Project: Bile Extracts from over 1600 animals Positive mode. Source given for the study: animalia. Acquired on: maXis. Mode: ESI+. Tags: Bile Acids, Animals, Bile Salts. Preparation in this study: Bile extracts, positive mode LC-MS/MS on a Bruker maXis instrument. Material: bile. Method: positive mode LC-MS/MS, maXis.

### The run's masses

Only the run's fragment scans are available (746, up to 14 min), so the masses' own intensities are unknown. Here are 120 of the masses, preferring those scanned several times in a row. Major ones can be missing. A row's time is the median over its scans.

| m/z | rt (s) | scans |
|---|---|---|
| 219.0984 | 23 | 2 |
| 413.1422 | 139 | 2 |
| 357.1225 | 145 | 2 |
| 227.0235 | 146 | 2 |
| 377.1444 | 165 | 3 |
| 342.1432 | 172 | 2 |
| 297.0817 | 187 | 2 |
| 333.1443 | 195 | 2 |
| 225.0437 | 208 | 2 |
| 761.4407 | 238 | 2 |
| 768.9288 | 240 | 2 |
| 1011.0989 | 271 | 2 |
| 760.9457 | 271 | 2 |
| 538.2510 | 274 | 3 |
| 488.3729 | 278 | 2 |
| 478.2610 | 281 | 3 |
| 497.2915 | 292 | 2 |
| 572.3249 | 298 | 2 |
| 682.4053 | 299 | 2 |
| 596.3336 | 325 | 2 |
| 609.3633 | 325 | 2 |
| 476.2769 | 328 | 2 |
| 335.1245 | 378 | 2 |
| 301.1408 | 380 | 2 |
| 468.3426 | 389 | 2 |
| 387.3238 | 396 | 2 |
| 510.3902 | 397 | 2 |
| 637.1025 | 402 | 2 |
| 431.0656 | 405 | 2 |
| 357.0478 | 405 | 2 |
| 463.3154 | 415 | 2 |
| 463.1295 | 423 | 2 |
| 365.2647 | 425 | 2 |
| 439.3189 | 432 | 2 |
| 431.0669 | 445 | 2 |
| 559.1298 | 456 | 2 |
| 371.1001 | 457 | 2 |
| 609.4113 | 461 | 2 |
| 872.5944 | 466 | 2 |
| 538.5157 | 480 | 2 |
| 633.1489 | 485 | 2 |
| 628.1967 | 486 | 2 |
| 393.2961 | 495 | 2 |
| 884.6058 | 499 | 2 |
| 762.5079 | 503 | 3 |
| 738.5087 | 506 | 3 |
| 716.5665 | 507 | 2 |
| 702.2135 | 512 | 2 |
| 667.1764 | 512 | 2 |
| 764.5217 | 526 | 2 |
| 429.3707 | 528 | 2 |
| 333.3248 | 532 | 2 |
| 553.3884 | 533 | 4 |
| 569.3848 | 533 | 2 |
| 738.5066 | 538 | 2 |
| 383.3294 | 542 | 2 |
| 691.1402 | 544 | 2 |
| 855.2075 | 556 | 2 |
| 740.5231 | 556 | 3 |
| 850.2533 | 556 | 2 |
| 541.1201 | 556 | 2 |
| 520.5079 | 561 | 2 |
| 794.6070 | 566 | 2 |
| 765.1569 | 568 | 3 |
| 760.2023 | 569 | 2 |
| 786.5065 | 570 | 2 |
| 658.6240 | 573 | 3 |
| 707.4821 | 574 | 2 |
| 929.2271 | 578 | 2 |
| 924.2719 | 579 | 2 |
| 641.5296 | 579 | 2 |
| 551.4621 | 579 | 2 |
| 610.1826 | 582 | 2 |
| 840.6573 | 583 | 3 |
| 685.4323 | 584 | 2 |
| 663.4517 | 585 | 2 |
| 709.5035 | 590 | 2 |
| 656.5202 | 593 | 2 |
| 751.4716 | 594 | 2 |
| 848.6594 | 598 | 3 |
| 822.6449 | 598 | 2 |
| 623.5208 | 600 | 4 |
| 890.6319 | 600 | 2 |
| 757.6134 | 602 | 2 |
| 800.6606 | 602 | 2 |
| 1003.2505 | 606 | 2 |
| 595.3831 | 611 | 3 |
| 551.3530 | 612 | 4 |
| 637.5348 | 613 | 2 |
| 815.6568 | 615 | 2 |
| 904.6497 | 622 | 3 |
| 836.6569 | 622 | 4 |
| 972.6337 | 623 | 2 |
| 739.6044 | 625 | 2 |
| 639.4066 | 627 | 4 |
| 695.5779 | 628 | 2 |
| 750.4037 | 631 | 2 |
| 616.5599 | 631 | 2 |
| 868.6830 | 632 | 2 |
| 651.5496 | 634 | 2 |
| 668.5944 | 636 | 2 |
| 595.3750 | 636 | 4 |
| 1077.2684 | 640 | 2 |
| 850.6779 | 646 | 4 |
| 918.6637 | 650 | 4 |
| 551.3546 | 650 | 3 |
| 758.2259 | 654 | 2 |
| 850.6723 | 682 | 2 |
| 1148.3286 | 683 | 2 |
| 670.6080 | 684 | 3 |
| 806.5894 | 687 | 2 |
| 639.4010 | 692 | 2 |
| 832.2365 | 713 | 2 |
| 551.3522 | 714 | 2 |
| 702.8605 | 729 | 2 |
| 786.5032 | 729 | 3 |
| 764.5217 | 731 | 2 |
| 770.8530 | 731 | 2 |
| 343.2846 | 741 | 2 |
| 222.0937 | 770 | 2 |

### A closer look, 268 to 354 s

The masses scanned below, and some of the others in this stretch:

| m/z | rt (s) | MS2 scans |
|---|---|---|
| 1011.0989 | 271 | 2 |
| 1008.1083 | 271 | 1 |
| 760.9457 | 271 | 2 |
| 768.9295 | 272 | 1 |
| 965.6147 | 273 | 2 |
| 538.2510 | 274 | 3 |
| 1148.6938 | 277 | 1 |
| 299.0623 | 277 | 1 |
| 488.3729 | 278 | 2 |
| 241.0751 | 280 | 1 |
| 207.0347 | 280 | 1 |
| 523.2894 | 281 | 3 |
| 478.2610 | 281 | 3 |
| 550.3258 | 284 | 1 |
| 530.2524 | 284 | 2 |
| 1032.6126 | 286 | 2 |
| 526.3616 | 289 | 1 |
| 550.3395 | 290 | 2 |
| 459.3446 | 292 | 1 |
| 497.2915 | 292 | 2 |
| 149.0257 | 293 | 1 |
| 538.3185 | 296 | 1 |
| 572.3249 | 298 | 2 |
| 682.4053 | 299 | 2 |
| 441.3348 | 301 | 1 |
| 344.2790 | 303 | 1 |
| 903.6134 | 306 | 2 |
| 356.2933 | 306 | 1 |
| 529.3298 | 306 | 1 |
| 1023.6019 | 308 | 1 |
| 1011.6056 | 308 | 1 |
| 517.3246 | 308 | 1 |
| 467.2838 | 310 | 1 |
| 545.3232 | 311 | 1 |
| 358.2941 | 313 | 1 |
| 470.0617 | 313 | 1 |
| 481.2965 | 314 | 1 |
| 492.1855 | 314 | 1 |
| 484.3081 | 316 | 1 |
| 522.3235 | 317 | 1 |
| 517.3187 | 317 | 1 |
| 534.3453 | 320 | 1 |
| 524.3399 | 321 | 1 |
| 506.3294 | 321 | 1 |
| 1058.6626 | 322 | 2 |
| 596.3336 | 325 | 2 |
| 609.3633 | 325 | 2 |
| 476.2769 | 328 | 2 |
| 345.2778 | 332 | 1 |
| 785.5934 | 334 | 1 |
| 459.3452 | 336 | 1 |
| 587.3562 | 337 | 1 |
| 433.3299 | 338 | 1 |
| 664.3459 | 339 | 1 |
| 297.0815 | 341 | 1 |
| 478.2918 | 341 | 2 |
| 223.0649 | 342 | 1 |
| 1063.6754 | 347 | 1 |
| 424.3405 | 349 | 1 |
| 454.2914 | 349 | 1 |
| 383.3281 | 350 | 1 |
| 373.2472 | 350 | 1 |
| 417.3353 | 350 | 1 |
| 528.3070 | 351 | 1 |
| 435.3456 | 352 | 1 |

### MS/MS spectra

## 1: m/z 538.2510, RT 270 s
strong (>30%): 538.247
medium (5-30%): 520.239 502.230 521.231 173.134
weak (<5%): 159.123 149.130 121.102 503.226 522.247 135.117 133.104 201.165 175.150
Losses from the precursor: 2 H2O to 502.230. Fragments with one fitting formula: 135.117 C10H15+, 121.102 C9H13+.

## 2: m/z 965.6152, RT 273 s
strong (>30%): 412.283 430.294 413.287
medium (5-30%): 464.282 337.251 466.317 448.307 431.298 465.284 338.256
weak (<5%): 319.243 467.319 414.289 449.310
Tentative composition C54H93O10S2+. This ion alone may not settle the call. (p = 0.74).
Annotated peaks: 319.243: C24H31+

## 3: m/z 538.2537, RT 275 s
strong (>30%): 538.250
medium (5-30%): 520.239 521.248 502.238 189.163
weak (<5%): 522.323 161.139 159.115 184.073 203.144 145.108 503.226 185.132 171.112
Fragments with one fitting formula: 161.139 C6H17N4O+, 145.108 C5H13N4O+.

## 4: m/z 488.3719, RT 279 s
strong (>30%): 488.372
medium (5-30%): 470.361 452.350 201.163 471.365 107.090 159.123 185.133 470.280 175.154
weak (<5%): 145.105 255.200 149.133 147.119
Ion formula C30H50NO4+; adduct and structure open.

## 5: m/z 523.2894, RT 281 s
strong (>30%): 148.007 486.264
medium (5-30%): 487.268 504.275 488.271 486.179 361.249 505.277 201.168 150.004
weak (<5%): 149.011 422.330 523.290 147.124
[M+Na]+ of C26H45NO6S; probably Taurochenodeoxycholic acid, CC(CCC(=O)NCCS(=O)(=O)O)C1CCC2C3C(O)CC4CC(O)CCC4(C)C3CCC12C or a near isomer. (p = 0.84) Class: Steroids and steroid derivatives. What was isolated is the M+1 isotope of that ion.

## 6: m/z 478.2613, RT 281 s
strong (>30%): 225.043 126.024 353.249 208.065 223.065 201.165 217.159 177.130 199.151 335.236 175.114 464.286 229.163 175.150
Ion formula C26H40NO5S+; adduct and structure open. (p = 0.97). Class: Steroids and steroid derivatives.
Annotated peaks: 177.130: C9H21OS+ | 199.151: C12H23S+ | 201.165: C15H21+ | 208.065: C7H14NO4S+ | 217.159: C15H21O+ | 223.065: C8H15O5S+ | 225.043: C13H7NO3+• | 229.163: C13H25OS+ | 335.236: C24H31O+ | 353.249: C24H33O2+ loss of C2H7NO3S

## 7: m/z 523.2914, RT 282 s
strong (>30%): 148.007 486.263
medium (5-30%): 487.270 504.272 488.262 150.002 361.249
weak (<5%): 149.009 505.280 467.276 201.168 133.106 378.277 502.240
[M+Na]+ of C26H45NO6S; probably Taurochenodeoxycholic acid, CC(CCC(=O)NCCS(=O)(=O)O)C1CCC2C3C(O)CC4CC(O)CCC4(C)C3CCC12C or a near isomer. (p = 0.82) Class: Steroids and steroid derivatives. What was isolated is the M+1 isotope of that ion.

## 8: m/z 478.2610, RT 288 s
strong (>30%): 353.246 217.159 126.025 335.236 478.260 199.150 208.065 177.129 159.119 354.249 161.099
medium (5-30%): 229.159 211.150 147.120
Likely formula C26H39NO5S ([M+H]+, ion C26H40NO5S+). (p = 0.90). Class: Steroids and steroid derivatives.
Annotated peaks: 147.120: C8H19S+ | 199.150: C12H23S+ | 208.065: C7H14NO4S+ | 217.159: C15H21O+ | 229.159: C16H21O+ | 335.236: C24H31O+ | 353.246: C24H33O2+ loss of C2H7NO3S | 478.260: precursor
Chance of each structure: 17% CC(CCC(=O)NCCS(=O)(=O)O)C1CCC2C3C=CC4=CC(=O)CCC4(C)C3CCC12C as [M+H]+ (in silico) | 6% CC(CCC(=O)NCCS(=O)(=O)O)C1CCC2C3C(O)CC4=CC(=O)CCC4(C)C3CCC12C as [M+H-H2O]+ | 77% other

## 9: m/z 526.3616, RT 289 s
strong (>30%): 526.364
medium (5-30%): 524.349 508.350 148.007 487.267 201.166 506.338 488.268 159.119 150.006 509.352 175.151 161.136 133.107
Unassigned.

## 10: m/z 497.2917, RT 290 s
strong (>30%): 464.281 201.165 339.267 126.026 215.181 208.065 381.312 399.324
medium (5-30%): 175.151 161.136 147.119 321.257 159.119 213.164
Ion formula C27H45O6S+; adduct and structure open. A better scan would help confirm this.

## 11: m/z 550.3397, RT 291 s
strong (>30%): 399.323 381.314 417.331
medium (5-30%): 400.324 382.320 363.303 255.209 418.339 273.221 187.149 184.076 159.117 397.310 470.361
Ion formula C27H52NO8S+; adduct and structure open.

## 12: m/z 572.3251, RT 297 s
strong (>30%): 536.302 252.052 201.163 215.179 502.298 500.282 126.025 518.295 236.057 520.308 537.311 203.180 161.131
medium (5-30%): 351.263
Ion formula C29H50NO8S+; adduct and structure open. (p = 0.97). Class: Steroids and steroid derivatives.
Annotated peaks: 201.163: C15H21+ | 203.180: C15H23+ | 215.179: C16H23+ | 236.057: C11H10NO5+ | 252.052: C11H10NO6+ | 500.282: C29H42NO4S+ | 518.295: C29H44NO5S+ loss of 3 H2O | 536.302: C29H46NO6S+ loss of 2 H2O | 537.311: C29H47NO6S+•

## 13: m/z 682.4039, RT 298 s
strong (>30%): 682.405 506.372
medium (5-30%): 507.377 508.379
Losses from the precursor: C6H8O6 to 506.372. Ranked ion formulas (unconfirmed): C36H61NO9P+ 0.09.

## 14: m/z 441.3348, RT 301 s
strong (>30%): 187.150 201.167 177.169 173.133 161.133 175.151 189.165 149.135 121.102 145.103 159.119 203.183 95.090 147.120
Tentative composition C29H45O3+. Possibly formed in the source. Much of the strong signal is not assigned to this ion.

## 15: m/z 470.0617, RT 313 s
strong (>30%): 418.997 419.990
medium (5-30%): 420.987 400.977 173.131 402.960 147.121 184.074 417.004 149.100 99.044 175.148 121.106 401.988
Unknown.

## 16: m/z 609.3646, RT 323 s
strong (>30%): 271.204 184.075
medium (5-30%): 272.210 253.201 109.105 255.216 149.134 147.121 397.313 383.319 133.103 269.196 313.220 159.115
Fragments with one fitting formula: 149.134 C11H17+.

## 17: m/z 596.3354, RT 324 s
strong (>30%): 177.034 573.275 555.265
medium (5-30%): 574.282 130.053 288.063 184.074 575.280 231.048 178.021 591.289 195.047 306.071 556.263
Likely formula C30H49N3O7S ([M+H]+, ion C30H50N3O7S+). A better scan would help confirm this. (p = 0.81).
Annotated peaks: 130.053: C8H6N2+• | 195.047: C10H11O2S+ | 231.048: C13H11O2S+
Chance of each structure for C30H49N3O7S [M+H]+: 17% CC(C)=CCCC(C)=CCCC(C)=CCCC(C)=CCS(=O)CC(NC(=O)CCC(N)C(=O)O)C(=O)NCC(=O)O (in silico) | 83% other

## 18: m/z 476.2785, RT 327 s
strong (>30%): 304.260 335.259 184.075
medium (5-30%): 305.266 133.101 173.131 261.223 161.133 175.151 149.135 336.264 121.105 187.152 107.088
Ion formula C23H43NO7P+; adduct and structure open. (p = 0.94). Class: Glycerophospholipids. A better scan would help confirm this.
Annotated peaks: 133.101: C10H13+ | 161.133: C12H17+ | 184.075: C5H15NO4P+ | 261.223: C18H29O+ | 335.259: C21H35O3+ loss of C2H8NO4P

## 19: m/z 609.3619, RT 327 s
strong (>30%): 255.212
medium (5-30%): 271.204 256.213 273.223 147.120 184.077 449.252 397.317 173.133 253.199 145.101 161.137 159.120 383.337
Likely formula C33H52O10 ([M+H]+, ion C33H53O10+). This ion alone may not settle the call. (p = 0.73).
Annotated peaks: 145.101: C11H13+ | 173.133: C13H17+ | 255.212: C19H27+ | 273.223: C19H29O+ | 449.252: C25H37O7+ loss of C8H16O3

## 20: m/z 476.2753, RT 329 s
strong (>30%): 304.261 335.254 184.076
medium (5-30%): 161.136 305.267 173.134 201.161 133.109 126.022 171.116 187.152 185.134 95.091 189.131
Tentative composition C23H43NO7P+.

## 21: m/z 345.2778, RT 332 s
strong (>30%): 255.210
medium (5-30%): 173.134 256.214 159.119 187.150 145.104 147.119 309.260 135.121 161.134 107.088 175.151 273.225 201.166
Ion formula C23H37O2+; adduct and structure open. A better scan would help confirm this.

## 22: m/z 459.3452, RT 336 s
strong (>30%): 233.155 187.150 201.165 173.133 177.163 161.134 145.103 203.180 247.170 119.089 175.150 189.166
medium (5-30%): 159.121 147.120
Tentative composition C29H47O4+. Possibly formed in the source. Much of the strong signal is not assigned to this ion.

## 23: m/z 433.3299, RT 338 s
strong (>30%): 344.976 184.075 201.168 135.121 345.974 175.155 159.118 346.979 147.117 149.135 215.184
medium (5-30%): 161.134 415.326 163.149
Fragments with one fitting formula: 163.149 C12H19+, 147.117 C11H15+.

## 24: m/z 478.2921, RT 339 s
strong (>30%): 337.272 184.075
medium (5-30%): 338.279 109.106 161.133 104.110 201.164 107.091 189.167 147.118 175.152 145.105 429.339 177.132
Ion formula C23H45NO7P+; adduct and structure open. (p = 0.96). Class: Glycerophospholipids.
Annotated peaks: 161.133: C12H17+ | 184.075: C12H10NO+ | 201.164: C15H21+ | 337.272: C21H37O3+ loss of C2H8NO4P

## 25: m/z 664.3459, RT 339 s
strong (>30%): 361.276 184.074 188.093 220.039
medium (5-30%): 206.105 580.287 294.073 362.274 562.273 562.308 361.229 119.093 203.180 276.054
Likely formula C31H54NO12P ([M+H]+, ion C31H55NO12P+). A better scan would help confirm this. (p = 0.81).
Annotated peaks: 184.074: C5H15NO4P+ | 188.093: C8H14NO4+ | 203.180: C15H23+ | 276.054: C14H13O4P+• | 294.073: C10H17NO7P+ | 361.276: C23H37O3+ | 562.273: C30H43O8P+• | 580.287: C26H47NO11P+ loss of C5H8O
Chance of each structure for C31H54NO12P [M+H]+: 13% CCCCCC=CCC=CCC=CCC=CCCCC(=O)OC(CO)COP(=O)(O)OCCNCC1(O)OCC(O)C(O)C1O (in silico) | 4% CCCCCC=CCC=CCC=CCC=CCCCC(=O)OCC(O)COP(=O)(O)OCCNCC1(O)OCC(O)C(O)C1O (in silico) | 83% other

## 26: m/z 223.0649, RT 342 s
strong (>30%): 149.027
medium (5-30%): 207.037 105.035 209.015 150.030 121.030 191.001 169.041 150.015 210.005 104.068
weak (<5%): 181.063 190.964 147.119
Tentative composition C15H12P+. Possibly formed in the source. Much of the strong signal is not assigned to this ion.

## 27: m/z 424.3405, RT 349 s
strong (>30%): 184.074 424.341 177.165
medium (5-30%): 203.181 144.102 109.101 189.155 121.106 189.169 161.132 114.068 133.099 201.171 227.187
Ranked ion formulas (unconfirmed): C25H46NO4+ 0.56. Assuming C25H46NO4+: assigned ions: 177.165 C13H21+, 161.132 C12H17+, 144.102 C7H14NO2+, 109.101 C8H13+.

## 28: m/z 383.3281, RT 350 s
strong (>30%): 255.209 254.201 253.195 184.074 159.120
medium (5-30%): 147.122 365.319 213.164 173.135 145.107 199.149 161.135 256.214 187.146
Losses from the precursor: H2O to 365.319.

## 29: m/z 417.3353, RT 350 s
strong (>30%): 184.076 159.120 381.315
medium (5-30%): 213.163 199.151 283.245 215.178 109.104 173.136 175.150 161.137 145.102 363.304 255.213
Losses from the precursor: 2 H2O to 381.315, 3 H2O to 363.304. Fragments with one fitting formula: 145.102 C11H13+.

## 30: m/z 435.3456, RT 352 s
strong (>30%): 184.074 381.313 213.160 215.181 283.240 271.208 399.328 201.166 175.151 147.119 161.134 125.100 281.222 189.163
Losses from the precursor: 2 H2O to 399.328.

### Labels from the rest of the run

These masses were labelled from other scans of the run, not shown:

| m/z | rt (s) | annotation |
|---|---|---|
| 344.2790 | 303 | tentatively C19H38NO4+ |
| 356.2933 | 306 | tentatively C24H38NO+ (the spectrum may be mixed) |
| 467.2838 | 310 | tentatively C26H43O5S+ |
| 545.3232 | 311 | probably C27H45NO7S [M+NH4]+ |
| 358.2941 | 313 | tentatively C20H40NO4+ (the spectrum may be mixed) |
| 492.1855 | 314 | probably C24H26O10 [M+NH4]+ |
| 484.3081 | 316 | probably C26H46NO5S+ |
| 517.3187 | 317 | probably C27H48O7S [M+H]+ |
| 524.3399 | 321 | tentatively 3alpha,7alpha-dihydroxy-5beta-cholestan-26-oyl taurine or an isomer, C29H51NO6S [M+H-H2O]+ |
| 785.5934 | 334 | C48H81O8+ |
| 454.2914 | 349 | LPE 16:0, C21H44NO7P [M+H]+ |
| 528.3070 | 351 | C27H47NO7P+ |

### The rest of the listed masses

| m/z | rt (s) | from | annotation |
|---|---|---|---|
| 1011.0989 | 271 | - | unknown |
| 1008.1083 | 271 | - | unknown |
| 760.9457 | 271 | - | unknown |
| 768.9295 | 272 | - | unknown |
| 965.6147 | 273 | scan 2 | tentatively C54H93O10S2+ |
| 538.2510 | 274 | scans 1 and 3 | unknown |
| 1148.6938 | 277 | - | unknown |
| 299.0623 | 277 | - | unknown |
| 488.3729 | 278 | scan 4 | probably C30H50NO4+ |
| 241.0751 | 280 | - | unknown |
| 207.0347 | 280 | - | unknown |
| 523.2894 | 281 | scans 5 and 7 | perhaps an isotope peak of C26H45NNaO6S+ |
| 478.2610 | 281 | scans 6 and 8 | probably C26H39NO5S [M+H]+ |
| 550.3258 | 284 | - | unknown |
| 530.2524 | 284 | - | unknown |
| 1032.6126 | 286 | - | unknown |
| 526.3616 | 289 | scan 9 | unknown |
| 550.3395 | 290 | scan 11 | probably C27H52NO8S+ |
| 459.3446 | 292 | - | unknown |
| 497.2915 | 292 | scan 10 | probably C27H45O6S+ |
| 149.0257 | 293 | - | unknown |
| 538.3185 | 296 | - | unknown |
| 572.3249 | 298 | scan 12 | C29H50NO8S+ |
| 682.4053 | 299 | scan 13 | unknown |
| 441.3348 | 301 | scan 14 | tentatively C29H45O3+ (the spectrum may be mixed) |
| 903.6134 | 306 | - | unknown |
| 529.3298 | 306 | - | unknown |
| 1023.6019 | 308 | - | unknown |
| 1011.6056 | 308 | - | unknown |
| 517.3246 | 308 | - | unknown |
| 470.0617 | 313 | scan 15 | unknown |
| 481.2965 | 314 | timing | probably [M+H-2H2O]+ of the molecule that gives 517.3187 (C27H48O7S) |
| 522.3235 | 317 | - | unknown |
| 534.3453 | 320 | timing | probably [M+NH4]+ of the molecule that gives 517.3187 (C27H48O7S) |
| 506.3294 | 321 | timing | probably [M+H-2H2O]+ of the molecule that gives 524.3399 (C29H51NO6S) |
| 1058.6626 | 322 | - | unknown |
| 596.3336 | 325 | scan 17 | probably C30H49N3O7S [M+H]+ |
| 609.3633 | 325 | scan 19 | probably C33H52O10 [M+H]+ |
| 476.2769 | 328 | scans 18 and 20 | probably C23H43NO7P+ |
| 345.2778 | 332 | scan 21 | probably C23H37O2+ |
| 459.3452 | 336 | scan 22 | tentatively C29H47O4+ (the spectrum may be mixed) |
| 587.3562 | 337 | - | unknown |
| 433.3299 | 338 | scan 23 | unknown |
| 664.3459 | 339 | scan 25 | probably C31H54NO12P [M+H]+ |
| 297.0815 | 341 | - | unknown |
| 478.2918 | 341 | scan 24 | C23H45NO7P+ |
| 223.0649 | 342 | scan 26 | tentatively C15H12P+ (the spectrum may be mixed) |
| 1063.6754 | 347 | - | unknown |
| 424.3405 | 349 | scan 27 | unknown |
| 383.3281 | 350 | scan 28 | unknown |
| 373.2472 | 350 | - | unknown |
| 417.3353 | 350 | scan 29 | unknown |
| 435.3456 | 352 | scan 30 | unknown |

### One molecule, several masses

- At 317 s, 3 masses probably come from one molecule, C27H48O7S: 517.3187 [M+H]+, 534.3453 [M+NH4]+ and 481.2965 [M+H-2H2O]+.
- At 321 s, 2 masses probably come from one molecule, tentatively 3alpha,7alpha-dihydroxy-5beta-cholestan-26-oyl taurine or an isomer (C29H51NO6S): 524.3399 [M+H-H2O]+ and 506.3294 [M+H-2H2O]+.